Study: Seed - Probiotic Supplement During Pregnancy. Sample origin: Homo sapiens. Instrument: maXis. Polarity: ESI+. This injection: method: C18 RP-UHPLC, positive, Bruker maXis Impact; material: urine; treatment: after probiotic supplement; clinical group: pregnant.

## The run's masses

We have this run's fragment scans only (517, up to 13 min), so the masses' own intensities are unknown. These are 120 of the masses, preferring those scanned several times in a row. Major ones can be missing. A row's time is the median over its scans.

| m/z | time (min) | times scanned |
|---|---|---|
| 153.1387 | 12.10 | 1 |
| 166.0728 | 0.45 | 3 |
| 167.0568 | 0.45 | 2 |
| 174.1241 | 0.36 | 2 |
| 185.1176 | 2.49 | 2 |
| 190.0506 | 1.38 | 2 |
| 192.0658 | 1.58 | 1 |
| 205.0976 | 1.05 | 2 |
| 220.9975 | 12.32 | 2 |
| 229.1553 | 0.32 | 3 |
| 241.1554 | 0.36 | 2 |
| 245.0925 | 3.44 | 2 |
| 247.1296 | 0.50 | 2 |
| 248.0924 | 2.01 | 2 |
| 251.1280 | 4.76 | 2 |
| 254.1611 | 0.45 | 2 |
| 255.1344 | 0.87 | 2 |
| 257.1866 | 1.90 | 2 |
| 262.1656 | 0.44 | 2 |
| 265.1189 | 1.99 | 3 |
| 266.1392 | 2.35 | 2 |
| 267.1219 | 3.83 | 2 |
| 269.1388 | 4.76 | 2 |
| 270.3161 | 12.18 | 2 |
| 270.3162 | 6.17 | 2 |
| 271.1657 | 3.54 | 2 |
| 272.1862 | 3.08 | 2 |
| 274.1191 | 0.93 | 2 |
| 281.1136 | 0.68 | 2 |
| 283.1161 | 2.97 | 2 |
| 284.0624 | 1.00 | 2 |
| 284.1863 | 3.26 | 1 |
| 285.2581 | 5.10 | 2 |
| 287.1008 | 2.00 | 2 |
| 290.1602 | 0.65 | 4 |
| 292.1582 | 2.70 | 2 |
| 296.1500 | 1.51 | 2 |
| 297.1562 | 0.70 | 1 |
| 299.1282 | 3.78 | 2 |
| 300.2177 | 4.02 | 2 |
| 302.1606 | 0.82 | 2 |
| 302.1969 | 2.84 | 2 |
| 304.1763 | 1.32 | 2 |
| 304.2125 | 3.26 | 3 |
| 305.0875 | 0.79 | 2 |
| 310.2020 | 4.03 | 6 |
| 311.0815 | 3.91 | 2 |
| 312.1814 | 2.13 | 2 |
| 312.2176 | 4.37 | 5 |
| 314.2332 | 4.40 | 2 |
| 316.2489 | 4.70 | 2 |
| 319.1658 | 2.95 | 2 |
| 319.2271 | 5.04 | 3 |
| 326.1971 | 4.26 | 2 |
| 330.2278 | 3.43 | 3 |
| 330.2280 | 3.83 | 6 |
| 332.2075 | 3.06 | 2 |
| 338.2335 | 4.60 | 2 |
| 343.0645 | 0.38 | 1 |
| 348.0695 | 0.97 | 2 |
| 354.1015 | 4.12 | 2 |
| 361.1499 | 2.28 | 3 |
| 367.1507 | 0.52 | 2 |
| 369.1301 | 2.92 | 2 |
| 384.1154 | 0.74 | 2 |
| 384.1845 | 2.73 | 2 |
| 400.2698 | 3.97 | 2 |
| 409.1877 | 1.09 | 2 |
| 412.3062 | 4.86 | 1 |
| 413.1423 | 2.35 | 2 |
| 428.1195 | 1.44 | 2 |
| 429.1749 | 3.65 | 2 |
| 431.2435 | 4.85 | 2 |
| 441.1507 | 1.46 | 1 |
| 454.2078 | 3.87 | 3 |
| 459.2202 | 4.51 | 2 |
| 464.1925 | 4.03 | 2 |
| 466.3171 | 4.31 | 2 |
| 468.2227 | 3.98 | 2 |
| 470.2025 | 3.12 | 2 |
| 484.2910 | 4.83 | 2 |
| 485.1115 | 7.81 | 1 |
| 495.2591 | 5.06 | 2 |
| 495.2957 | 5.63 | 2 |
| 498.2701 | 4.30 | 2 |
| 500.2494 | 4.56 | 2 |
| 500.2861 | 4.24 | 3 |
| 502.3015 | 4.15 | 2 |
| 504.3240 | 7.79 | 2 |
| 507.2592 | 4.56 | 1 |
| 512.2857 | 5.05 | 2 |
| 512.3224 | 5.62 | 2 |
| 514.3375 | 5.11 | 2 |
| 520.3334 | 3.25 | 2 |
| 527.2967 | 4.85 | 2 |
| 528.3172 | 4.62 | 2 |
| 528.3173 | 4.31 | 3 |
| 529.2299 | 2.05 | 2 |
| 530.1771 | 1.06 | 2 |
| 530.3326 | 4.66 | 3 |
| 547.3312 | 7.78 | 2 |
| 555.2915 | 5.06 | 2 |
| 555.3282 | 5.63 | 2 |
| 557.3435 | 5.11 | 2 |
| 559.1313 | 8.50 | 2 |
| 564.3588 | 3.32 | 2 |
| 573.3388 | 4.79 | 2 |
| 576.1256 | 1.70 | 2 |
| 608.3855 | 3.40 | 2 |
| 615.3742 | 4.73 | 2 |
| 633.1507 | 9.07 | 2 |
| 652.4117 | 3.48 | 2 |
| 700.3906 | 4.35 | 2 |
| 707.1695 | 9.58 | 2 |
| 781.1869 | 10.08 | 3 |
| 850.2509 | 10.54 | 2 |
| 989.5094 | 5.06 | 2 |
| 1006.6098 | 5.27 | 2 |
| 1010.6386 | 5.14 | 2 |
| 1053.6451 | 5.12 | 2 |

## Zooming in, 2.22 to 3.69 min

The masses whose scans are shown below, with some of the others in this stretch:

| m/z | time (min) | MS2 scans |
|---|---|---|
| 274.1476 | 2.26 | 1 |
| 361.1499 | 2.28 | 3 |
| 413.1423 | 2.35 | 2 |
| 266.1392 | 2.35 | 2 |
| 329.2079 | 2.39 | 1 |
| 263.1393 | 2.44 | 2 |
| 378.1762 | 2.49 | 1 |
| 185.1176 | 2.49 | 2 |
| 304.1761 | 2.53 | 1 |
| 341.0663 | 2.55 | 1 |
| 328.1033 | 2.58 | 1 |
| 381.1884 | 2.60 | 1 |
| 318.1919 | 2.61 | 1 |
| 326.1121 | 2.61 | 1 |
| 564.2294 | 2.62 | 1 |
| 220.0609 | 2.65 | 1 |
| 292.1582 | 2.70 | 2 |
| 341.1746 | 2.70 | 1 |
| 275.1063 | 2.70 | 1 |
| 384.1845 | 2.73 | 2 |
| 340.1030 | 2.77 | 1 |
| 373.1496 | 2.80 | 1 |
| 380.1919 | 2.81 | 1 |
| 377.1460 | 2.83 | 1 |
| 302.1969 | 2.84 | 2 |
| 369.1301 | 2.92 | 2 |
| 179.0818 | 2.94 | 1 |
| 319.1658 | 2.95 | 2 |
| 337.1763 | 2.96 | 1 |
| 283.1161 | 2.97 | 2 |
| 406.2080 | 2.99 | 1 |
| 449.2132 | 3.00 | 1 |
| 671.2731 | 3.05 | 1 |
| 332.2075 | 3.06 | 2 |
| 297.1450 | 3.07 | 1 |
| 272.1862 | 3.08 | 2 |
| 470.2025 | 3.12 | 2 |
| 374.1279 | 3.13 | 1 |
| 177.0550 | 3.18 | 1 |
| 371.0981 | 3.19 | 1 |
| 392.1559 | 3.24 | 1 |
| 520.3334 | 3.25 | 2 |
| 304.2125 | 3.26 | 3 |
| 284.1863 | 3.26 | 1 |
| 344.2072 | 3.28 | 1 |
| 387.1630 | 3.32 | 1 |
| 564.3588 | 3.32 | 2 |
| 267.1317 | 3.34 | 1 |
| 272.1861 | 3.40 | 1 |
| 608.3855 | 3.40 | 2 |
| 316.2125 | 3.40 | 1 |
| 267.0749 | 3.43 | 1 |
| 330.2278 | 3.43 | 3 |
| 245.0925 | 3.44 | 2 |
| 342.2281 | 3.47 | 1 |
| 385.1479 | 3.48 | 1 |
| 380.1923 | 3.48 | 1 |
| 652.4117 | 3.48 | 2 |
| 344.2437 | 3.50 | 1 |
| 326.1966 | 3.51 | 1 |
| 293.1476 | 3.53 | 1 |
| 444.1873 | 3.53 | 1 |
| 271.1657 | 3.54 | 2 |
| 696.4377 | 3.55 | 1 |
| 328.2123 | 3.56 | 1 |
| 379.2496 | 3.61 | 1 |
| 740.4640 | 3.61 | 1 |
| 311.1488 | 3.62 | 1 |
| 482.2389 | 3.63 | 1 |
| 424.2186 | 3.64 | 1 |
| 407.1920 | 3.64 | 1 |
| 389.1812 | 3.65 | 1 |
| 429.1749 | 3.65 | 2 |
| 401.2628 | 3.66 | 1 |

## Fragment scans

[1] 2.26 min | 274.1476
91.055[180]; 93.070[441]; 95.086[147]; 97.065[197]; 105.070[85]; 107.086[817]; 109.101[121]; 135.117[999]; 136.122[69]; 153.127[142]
The ion is C13H24NO3S+. (p = 0.99).
Peak formulas, by exact mass:
  91.055 C7H7+
  93.070 C7H9+
  95.086 C7H11+
  97.065 C6H9O+
  105.070 C8H9+
  107.086 C8H11+
  109.101 C8H13+
  135.117 C10H15+
  153.127 C10H17O+

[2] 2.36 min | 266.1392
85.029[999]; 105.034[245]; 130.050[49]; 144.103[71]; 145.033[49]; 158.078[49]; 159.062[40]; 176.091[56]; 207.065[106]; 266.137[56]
The ion is C14H20NO4+. (p = 1.00). Likely class: Benzene and substituted derivatives.
Peak formulas, by exact mass:
  85.029 C4H5O2+
  105.034 C7H5O+
  130.050 C5H8NO3+
  207.065 C11H11O4+ (loss of C3H9N)
  266.137 C14H20NO4+ (precursor)

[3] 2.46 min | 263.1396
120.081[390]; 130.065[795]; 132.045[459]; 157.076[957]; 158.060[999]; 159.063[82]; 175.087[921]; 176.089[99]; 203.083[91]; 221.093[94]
Best ion formula, uncertain: C14H19N2O3+. (p = 0.51).
Peak formulas, by exact mass:
  120.081 C8H10N+
  130.065 C9H8N+
  132.045 C8H6NO+
  157.076 C10H9N2+
  158.060 C10H8NO+
  175.087 C10H11N2O+ (loss of C4H8O2)
  221.093 C11H13N2O3+ (loss of C3H6)

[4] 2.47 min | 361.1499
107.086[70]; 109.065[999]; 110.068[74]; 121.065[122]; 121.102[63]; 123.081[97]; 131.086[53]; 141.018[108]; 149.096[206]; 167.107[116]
Likely formula C16H24O9 ([M+H]+, ion C16H25O9+). (p = 0.96).
Peak formulas, by exact mass:
  107.086 C8H11+
  109.065 C7H9O+
  121.065 C8H9O+
  121.102 C9H13+
  123.081 C8H11O+
  131.086 C10H11+
  141.018 C6H5O4+
  149.096 C10H13O+
  167.107 C10H15O2+

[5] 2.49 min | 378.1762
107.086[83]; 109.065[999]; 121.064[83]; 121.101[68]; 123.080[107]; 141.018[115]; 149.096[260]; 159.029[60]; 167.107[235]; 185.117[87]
Likely formula C16H24O9 ([M+NH4]+, ion C16H28NO9+). (p = 0.95).
Peak formulas, by exact mass:
  107.086 C8H11+
  109.065 C7H9O+
  121.064 C8H9O+
  121.101 C9H13+
  123.080 C8H11O+
  141.018 C6H5O4+
  149.096 C10H13O+
  159.029 C6H7O5+
  167.107 C10H15O2+
  185.117 C10H17O3+

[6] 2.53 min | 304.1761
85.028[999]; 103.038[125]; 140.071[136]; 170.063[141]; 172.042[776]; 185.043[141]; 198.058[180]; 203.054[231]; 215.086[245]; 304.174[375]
The ion is C14H26NO6+. This scan alone may not settle the call.

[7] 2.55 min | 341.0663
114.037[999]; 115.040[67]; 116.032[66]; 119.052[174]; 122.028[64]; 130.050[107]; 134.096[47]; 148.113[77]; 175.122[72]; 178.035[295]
Likely formula C11H20N2O4S3 ([M+H]+, ion C11H21N2O4S3+). (p = 0.98). Likely class: Carboxylic acids and derivatives.
Ranked candidates for C11H20N2O4S3 [M+H]+:
  Thujan-3-ol, CC(=O)NC(CSC(S)=NCCCC[S+](C)[O-])C(=O)O, p=0.49
  something else, p=0.51
Peak formulas, by exact mass:
  114.037 C5H8NS+
  119.052 C5H11OS+
  122.028 C3H8NO2S+
  130.050 C5H8NO3+
  134.096 C9H12N+
  148.113 C10H14N+
  178.035 C6H12NOS2+

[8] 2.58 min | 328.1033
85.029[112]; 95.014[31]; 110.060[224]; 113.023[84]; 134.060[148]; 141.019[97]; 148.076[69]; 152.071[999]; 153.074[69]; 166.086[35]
Level 3: C14H17NO8 | [M+H]+ | Acetaminophen glucuronide or isomer | CC(=O)Nc1ccc(OC2OC(C(=O)O)C(O)C(O)C2O)cc1.
Peak formulas, by exact mass:
  85.029 C4H5O2+
  95.014 C5H3O2+
  110.060 C6H8NO+
  113.023 C5H5O3+
  141.019 C6H5O4+
  152.071 C8H10NO2+

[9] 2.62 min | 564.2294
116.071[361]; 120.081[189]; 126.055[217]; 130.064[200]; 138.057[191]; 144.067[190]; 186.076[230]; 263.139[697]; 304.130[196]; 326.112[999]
Fragments with one fitting formula: 126.055 C6H8NO2+, 120.081 C8H10N+, 116.071 C5H10NO2+.

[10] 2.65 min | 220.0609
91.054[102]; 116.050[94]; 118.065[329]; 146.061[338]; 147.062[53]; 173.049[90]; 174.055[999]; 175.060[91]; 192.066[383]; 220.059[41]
Likely formula C11H9NO4 ([M+H]+, ion C11H10NO4+). (p = 1.00).
Ranked candidates for C11H9NO4 [M+H]+:
  4-hydroxy-8-methoxyquinoline-2-carboxylic acid, COc1cccc2c(O)cc(C(=O)O)nc12, p=0.40
  2-(8-hydroxy-4-oxo-1H-quinolin-2-yl)acetic acid, O=C(O)Cc1cc(=O)c2cccc(O)c2[nH]1, p=0.04
  something else, p=0.56
Peak formulas, by exact mass:
  91.054 C7H7+
  116.050 C8H6N+
  118.065 C8H8N+
  146.061 C9H8NO+ (loss of C2H2O3)
  174.055 C10H8NO2+ (loss of CH2O2)
  192.066 C10H10NO3+ (loss of CO)
  220.059 C11H10NO4+ (precursor)

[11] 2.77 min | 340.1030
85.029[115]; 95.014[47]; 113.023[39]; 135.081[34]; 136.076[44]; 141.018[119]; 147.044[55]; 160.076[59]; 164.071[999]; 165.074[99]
Likely formula C15H17NO8 ([M+H]+, ion C15H18NO8+). (p = 0.97). Likely class: Organooxygen compounds.
Peak formulas, by exact mass:
  85.029 C4H5O2+
  95.014 C5H3O2+
  136.076 C8H10NO+
  141.018 C6H5O4+
  147.044 C9H7O2+
  160.076 C10H10NO+
  164.071 C9H10NO2+

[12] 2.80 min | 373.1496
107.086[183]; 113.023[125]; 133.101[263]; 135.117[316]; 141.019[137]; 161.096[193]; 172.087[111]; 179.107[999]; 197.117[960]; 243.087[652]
Likely formula C17H24O9 ([M+H]+, ion C17H25O9+). (p = 0.97).
Ranked candidates for C17H24O9 [M+H]+:
  CC1(C)CC(OC2OC(C(=O)O)C(O)C(O)C2O)CC2(C)OC(=O)C=C12 (in silico), p=0.16
  something else, p=0.84
Peak formulas, by exact mass:
  107.086 C8H11+
  113.023 C5H5O3+
  133.101 C10H13+
  135.117 C10H15+
  141.019 C6H5O4+
  161.096 C11H13O+
  179.107 C11H15O2+
  197.117 C11H17O3+
  243.087 C11H15O6+

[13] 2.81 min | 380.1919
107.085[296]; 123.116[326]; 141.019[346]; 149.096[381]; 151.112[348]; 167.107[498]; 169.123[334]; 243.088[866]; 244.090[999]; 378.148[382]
Best ion formula, uncertain: C16H30NO9+. Another ion of the same compound would help confirm this. (p = 0.62).
Peak formulas, by exact mass:
  107.085 C8H11+
  123.116 C9H15+
  141.019 C6H5O4+
  149.096 C10H13O+
  151.112 C10H15O+
  167.107 C10H15O2+
  169.123 C10H17O2+

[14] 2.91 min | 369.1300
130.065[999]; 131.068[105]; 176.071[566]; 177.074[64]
Likely formula C16H17NO8 ([M+NH4]+, ion C16H21N2O8+). (p = 0.99).
Ranked candidates for C16H17NO8 [M+NH4]+:
  O=C(O)Cc1cn(C2OC(C(=O)O)C(O)C(O)C2O)c2ccccc12 (in silico), p=0.13
  Indolylacetylglucuronide, O=C(Cc1c[nH]c2ccccc12)OC1OC(C(=O)O)C(O)C(O)C1O, p=0.05
  something else, p=0.82
Peak formulas, by exact mass:
  130.065 C9H8N+
  176.071 C10H10NO2+

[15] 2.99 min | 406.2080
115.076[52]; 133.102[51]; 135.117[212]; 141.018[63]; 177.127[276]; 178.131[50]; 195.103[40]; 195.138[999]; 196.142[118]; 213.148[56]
Likely formula C18H28O9 ([M+NH4]+, ion C18H32NO9+). This scan alone may not settle the call. (p = 0.91).
Peak formulas, by exact mass:
  115.076 C6H11O2+
  133.102 C10H13+
  135.117 C10H15+
  141.018 C6H5O4+
  177.127 C12H17O+
  195.138 C12H19O2+
  213.148 C12H21O3+

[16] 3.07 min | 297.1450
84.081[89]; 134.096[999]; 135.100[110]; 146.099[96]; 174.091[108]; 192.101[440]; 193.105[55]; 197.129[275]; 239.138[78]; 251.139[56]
Likely formula C14H20N2O5 ([M+H]+, ion C14H21N2O5+). (p = 0.96). Likely class: Carboxylic acids and derivatives.
Ranked candidates for C14H20N2O5 [M+H]+:
  CC(=O)NC(CCCCn1cccc1C(=O)CO)C(=O)O (in silico), p=0.11
  CC(=O)NC(CCCCn1c(C=O)ccc1CO)C(=O)O (in silico), p=0.03
  something else, p=0.86
Peak formulas, by exact mass:
  84.081 C5H10N+
  134.096 C9H12N+
  174.091 C11H12NO+
  192.101 C11H14NO2+
  197.129 C10H17N2O2+
  251.139 C13H19N2O3+ (loss of CH2O2)

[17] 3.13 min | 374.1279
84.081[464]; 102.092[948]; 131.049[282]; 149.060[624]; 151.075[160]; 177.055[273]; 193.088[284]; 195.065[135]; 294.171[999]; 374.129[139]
Tentatively O=C(CCCCc1ccc(O)c(OS(=O)(=O)O)c1)N1CCC(O)CC1 (C16H23NO7S, [M+H]+). (p = 0.53).
Ranked candidates for C16H23NO7S [M+H]+:
  O=C(CCCCc1ccc(O)c(OS(=O)(=O)O)c1)N1CCC(O)CC1, p=0.53
  something else, p=0.47
Peak formulas, by exact mass:
  84.081 C5H10N+
  102.092 C5H12NO+
  131.049 C9H7O+
  149.060 C9H9O2+
  151.075 C9H11O2+
  177.055 C10H9O3+
  193.088 C14H11N+•
  195.065 C10H11O4+
  294.171 C16H24NO4+ (loss of SO3)
  374.129 C16H24NO7S+ (precursor)

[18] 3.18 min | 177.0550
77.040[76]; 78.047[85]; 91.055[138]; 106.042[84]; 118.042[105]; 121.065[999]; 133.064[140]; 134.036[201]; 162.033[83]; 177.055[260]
Neutral formula C10H8O3 ([M+H]+); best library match herniarin, SMILES COc1ccc2ccc(=O)oc2c1. Belongs to Coumarins and derivatives.
Peak formulas, by exact mass:
  91.055 C7H7+ (loss of C3H2O3)
  118.042 C8H6O+•
  121.065 C8H9O+ (loss of C2O2)
  133.064 C9H9O+ (loss of CO2)
  134.036 C8H6O2+•
  177.055 C10H9O3+ (precursor)

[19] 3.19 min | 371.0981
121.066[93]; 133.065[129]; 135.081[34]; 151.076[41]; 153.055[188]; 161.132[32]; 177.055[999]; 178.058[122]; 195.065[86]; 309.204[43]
Likely formula C16H18O10 ([M+H]+, ion C16H19O10+). (p = 0.93).
Ranked candidates for C16H18O10 [M+H]+:
  COc1ccc(C=CC(=O)O)c(OC2OC(C(=O)O)C(O)C(O)C2O)c1 (in silico), p=0.20
  something else, p=0.80
Peak formulas, by exact mass:
  133.065 C9H9O+
  151.076 C9H11O2+
  153.055 C8H9O3+
  177.055 C10H9O3+
  195.065 C10H11O4+

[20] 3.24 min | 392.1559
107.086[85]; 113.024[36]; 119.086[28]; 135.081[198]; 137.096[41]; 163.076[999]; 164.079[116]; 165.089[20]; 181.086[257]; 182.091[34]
Likely formula C16H22O10 ([M+NH4]+, ion C16H26NO10+). (p = 0.97).
Ranked candidates for C16H22O10 [M+NH4]+:
  CC(=CC1C(C(=O)OC2OC(C(=O)O)C(O)C(O)C2O)C1(C)C)C(=O)O, p=0.13
  something else, p=0.87
Peak formulas, by exact mass:
  107.086 C8H11+
  135.081 C9H11O+
  137.096 C9H13O+
  163.076 C10H11O2+
  181.086 C10H13O3+

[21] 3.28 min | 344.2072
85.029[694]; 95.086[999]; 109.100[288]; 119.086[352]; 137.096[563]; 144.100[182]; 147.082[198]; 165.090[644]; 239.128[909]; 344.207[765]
The ion is C17H30NO6+. (p = 1.00). Likely class: Fatty Acyls.
Peak formulas, by exact mass:
  85.029 C4H5O2+
  95.086 C7H11+
  109.100 C8H13+
  119.086 C9H11+
  137.096 C9H13O+
  165.090 C10H13O2+
  239.128 C13H19O4+
  344.207 C17H30NO6+ (precursor)

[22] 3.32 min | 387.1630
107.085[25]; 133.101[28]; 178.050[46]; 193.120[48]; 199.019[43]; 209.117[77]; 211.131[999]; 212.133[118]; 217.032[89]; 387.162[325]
Likely formula C16H28O9 ([M+Na]+, ion C16H28NaO9+). (p = 0.95).
Peak formulas, by exact mass:
  193.120 C10H18NaO2+
  209.117 C12H17O3+
  211.131 C10H20NaO3+
  217.032 C6H10NaO7+
  387.162 C16H28NaO9+ (precursor)

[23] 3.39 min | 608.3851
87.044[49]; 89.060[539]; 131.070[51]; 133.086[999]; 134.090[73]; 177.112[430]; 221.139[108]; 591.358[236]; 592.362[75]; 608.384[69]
Putatively HO-PEG13-OH (C26H54O14, [M+NH4]+): C(COCCOCCOCCOCCO)OCCOCCOCCOCCOCCOCCOCCOCCO Regioisomers cannot be ruled out by MS2.
Peak formulas, by exact mass:
  87.044 C4H7O2+
  89.060 C4H9O2+
  133.086 C6H13O3+
  177.112 C8H17O4+
  221.139 C10H21O5+
  608.384 C26H58NO14+ (precursor)

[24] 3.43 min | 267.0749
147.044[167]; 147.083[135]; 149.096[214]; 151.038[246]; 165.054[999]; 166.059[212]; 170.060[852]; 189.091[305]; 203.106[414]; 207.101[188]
Likely formula C13H12N2O3 ([M+Na]+, ion C13H12N2NaO3+). (p = 0.93).
Ranked candidates for C13H12N2O3 [M+Na]+:
  Indolyl-3-acryloylglycine, O=C(O)CNC(=O)C=Cc1c[nH]c2ccccc12, p=0.24
  2-[3-(1H-indol-2-yl)prop-2-enoylamino]acetic acid, O=C(O)CNC(=O)C=Cc1cc2ccccc2[nH]1, p=0.18
  something else, p=0.58
Peak formulas, by exact mass:
  147.044 C9H7O2+
  151.038 C8H7O3+
  165.054 C9H9O3+
  170.060 C11H8NO+ (loss of C2H4NNaO2)

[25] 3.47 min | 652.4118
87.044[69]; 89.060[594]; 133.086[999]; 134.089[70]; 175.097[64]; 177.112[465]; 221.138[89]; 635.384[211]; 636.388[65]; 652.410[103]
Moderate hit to HO-PEG14-OH, OCCOCCOCCOCCOCCOCCOCCOCCOCCOCCOCCOCCOCCOCCO; C28H58O15 as [M+NH4]+. The formula is firmer than the structure.
Peak formulas, by exact mass:
  87.044 C4H7O2+
  89.060 C4H9O2+
  133.086 C6H13O3+
  175.097 C8H15O4+
  177.112 C8H17O4+
  221.138 C10H21O5+
  652.410 C28H62NO15+ (precursor)

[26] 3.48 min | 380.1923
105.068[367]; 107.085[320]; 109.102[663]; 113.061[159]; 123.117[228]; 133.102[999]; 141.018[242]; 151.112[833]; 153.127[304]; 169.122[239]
Likely formula C16H26O9 ([M+NH4]+, ion C16H30NO9+). (p = 0.92).
Peak formulas, by exact mass:
  107.085 C8H11+
  109.102 C8H13+
  113.061 C6H9O2+
  123.117 C9H15+
  133.102 C10H13+
  141.018 C6H5O4+
  151.112 C10H15O+
  153.127 C10H17O+
  169.122 C10H17O2+

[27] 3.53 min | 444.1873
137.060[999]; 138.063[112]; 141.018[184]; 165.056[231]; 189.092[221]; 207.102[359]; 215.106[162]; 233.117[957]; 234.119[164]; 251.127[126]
Likely formula C20H26O10 ([M+NH4]+, ion C20H30NO10+). (p = 0.94).
Ranked candidates for C20H26O10 [M+NH4]+:
  delta-CEHC glucuronide, Cc1cc(OC2OC(C(=O)O)C(O)C(O)C2O)cc2c1OC(C)(CCC(=O)O)CC2, p=0.13
  something else, p=0.87
Peak formulas, by exact mass:
  137.060 C8H9O2+
  141.018 C6H5O4+
  165.056 C9H9O3+
  189.092 C12H13O2+
  207.102 C12H15O3+
  233.117 C14H17O3+
  251.127 C14H19O4+

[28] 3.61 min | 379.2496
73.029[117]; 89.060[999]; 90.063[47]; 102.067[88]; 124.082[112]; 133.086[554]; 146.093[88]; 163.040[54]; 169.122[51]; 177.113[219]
Fragments with one fitting formula: 146.093 C5H12N3O2+, 133.086 C6H13O3+, 89.060 C4H9O2+, 73.029 C3H5O2+. Tentative formulas, best first: C22H35O5+, score 0.38.

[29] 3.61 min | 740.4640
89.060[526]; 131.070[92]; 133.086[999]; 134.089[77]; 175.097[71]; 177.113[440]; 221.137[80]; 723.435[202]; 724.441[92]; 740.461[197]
Tentatively HO-PEG16-OH, OCCOCCOCCOCCOCCOCCOCCOCCOCCOCCOCCOCCOCCOCCOCCOCCO (C32H66O17, [M+NH4]+). (p = 0.68). Likely class: Organooxygen compounds.
Ranked candidates for C32H66O17 [M+NH4]+:
  HO-PEG16-OH, OCCOCCOCCOCCOCCOCCOCCOCCOCCOCCOCCOCCOCCOCCOCCOCCO, p=0.68
  something else, p=0.32
Peak formulas, by exact mass:
  89.060 C4H9O2+
  131.070 C6H11O3+
  133.086 C6H13O3+
  175.097 C8H15O4+
  177.113 C8H17O4+
  723.435 C32H67O17+ (loss of NH3)
  740.461 C32H70NO17+ (precursor)

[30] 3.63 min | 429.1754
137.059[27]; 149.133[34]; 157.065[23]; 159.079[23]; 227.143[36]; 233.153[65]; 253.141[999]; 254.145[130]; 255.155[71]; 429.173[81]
The ion is C18H30NaO10+. (p = 0.98).
Peak formulas, by exact mass:
  233.153 C15H21O2+
  253.141 C12H22NaO4+
  429.173 C18H30NaO10+ (precursor)

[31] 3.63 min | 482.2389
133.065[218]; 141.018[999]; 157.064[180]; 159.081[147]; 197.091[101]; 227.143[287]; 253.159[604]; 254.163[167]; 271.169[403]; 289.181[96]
[M+NH4]+ of C24H32O9: 16-Glucuronide-estriol, CC12CCC3c4ccc(O)cc4CCC3C1CC(OC1OC(C(=O)O)C(O)C(O)C1O)C2O, or an isomer much like it. (p = 0.95). Likely class: Steroids and steroid derivatives.
Ranked candidates for C24H32O9 [M+NH4]+:
  16-Glucuronide-estriol, CC12CCC3c4ccc(O)cc4CCC3C1CC(OC1OC(C(=O)O)C(O)C(O)C1O)C2O, p=0.25
  16alpha,17alpha-estriol 17-O-(beta-glucuronate), CC12CCC3c4ccc(O)cc4CCC3C1CC(O)C2OC1OC(C(=O)O)C(O)C(O)C1O, p=0.22
  estriol 3-glucuronide, CC12CCC3c4ccc(OC5OC(C(=O)O)C(O)C(O)C5O)cc4CCC3C1CC(O)C2O, p=0.17
  CC12CCC3c4ccc(O)cc4CCC3C1CCC2(O)OC1OC(C(=O)O)C(O)C(O)C1O, p=0.05
  something else, p=0.31
Peak formulas, by exact mass:
  133.065 C9H9O+
  141.018 C6H5O4+
  157.064 C11H9O+
  159.081 C11H11O+
  227.143 C16H19O+
  253.159 C18H21O+
  271.169 C18H23O2+
  289.181 C18H25O3+

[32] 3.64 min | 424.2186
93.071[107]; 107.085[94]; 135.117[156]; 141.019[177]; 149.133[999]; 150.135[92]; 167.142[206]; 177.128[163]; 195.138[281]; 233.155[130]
Likely formula C18H30O10 ([M+NH4]+, ion C18H34NO10+). (p = 0.98).
Peak formulas, by exact mass:
  93.071 C7H9+
  107.085 C8H11+
  135.117 C10H15+
  141.019 C6H5O4+
  149.133 C11H17+
  167.142 C11H19O+
  177.128 C12H17O+
  195.138 C12H19O2+
  233.155 C15H21O2+

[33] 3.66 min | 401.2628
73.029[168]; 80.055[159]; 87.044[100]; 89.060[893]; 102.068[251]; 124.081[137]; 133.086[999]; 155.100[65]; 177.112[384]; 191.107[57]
Fragments with one fitting formula: 133.086 C6H13O3+, 89.060 C4H9O2+, 87.044 C4H7O2+, 73.029 C3H5O2+.

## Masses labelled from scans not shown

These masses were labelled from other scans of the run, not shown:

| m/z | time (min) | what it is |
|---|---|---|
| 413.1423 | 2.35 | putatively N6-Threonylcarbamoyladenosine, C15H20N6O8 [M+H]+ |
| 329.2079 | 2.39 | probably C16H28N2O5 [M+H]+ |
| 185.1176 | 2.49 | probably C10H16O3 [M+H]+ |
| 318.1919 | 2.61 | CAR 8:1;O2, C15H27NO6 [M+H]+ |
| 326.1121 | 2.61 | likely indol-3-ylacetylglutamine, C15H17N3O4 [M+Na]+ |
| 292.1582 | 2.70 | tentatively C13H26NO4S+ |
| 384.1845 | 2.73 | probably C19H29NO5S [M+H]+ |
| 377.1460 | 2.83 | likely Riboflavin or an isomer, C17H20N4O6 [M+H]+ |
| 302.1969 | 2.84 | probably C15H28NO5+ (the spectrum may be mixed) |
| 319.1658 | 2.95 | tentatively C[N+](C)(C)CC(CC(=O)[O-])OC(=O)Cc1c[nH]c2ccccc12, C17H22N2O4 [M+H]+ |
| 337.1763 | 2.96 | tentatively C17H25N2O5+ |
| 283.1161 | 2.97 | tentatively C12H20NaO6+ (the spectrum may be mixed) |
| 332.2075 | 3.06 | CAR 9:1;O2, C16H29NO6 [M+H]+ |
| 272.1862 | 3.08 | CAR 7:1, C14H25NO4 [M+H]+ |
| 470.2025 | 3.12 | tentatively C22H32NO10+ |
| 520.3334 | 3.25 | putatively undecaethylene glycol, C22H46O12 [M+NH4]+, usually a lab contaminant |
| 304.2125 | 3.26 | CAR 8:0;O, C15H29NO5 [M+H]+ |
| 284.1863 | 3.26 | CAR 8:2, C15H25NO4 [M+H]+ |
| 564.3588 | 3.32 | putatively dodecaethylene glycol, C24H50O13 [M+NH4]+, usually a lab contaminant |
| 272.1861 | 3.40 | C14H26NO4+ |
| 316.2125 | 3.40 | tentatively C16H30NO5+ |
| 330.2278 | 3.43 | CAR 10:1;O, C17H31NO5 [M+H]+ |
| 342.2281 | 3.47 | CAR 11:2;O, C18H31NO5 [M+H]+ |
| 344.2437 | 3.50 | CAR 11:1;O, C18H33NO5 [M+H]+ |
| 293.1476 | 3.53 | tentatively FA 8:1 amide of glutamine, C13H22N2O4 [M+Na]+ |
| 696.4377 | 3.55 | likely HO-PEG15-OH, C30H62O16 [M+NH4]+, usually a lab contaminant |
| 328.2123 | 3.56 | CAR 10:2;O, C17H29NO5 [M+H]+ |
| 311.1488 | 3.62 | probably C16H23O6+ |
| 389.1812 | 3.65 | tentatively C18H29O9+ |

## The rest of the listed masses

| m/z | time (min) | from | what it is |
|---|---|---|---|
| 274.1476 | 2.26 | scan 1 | C13H24NO3S+ |
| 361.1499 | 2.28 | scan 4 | probably C16H24O9 [M+H]+ |
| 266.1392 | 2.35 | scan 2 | C14H20NO4+ |
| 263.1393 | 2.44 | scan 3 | tentatively C14H19N2O3+ |
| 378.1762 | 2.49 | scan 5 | probably C16H24O9 [M+NH4]+ |
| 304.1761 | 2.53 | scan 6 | probably C14H26NO6+ |
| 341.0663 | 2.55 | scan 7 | probably C11H20N2O4S3 [M+H]+ |
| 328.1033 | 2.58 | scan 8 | tentatively Acetaminophen glucuronide or an isomer, C14H17NO8 [M+H]+ |
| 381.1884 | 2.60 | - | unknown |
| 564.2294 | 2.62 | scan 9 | unknown |
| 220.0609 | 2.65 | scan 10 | probably C11H9NO4 [M+H]+ |
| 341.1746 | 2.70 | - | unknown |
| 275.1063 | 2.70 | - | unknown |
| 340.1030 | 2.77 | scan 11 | probably C15H17NO8 [M+H]+ |
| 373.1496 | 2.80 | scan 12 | probably C17H24O9 [M+H]+ |
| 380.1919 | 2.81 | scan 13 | tentatively C16H30NO9+ |
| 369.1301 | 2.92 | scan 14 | probably C16H17NO8 [M+NH4]+ |
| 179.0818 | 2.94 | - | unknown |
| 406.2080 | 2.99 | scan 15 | probably C18H28O9 [M+NH4]+ |
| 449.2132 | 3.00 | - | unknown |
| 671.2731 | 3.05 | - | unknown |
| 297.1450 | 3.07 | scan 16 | probably C14H20N2O5 [M+H]+ |
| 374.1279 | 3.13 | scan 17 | tentatively O=C(CCCCc1ccc(O)c(OS(=O)(=O)O)c1)N1CCC(O)CC1, C16H23NO7S [M+H]+ |
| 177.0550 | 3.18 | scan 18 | putatively herniarin, C10H8O3 [M+H]+ |
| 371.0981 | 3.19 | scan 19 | probably C16H18O10 [M+H]+ |
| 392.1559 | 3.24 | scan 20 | probably C16H22O10 [M+NH4]+ |
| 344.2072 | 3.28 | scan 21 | C17H30NO6+ |
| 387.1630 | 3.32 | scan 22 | probably C16H28O9 [M+Na]+ |
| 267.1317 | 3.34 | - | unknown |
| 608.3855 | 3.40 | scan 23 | putatively HO-PEG13-OH, C26H54O14 [M+NH4]+, usually a lab contaminant |
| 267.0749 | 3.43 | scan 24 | probably C13H12N2O3 [M+Na]+ |
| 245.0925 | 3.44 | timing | probably [M+H]+ of the molecule that gives 267.0749 (C13H12N2O3) |
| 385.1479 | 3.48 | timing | probably [M+Na]+ of the molecule that gives 380.1923 (C16H26O9) |
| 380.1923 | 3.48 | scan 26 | probably C16H26O9 [M+NH4]+ |
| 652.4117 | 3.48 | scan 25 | tentatively HO-PEG14-OH or an isomer, C28H58O15 [M+NH4]+, usually a lab contaminant |
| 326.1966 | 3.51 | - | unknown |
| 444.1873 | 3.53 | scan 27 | probably C20H26O10 [M+NH4]+ |
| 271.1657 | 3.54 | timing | probably [M+H]+ of the molecule that gives 293.1476 (tentatively FA 8:1 amide of glutamine) |
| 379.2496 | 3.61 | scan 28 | unknown |
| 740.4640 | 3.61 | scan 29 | tentatively HO-PEG16-OH, C32H66O17 [M+NH4]+, usually a lab contaminant |
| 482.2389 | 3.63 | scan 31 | 16-Glucuronide-estriol or an isomer, C24H32O9 [M+NH4]+ |
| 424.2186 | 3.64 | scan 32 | probably C18H30O10 [M+NH4]+ |
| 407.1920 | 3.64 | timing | probably [M+H]+ of the molecule that gives 424.2186 (C18H30O10) |
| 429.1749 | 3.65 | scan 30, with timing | probably [M+Na]+ of the molecule that gives 424.2186 (C18H30O10) |
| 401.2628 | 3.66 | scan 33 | unknown |

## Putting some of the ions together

- At 3.43 min, 2 masses probably come from one molecule, C13H12N2O3: 267.0749 [M+Na]+ and 245.0925 [M+H]+.
- At 3.48 min, 2 masses probably come from one molecule, C16H26O9: 380.1923 [M+NH4]+ and 385.1479 [M+Na]+.
- At 3.53 min, 2 masses probably come from one molecule, tentatively FA 8:1 amide of glutamine (C13H22N2O4): 293.1476 [M+Na]+ and 271.1657 [M+H]+.
- At 3.64 min, 3 masses probably come from one molecule, C18H30O10: 424.2186 [M+NH4]+, 407.1920 [M+H]+ and 429.1749 [M+Na]+.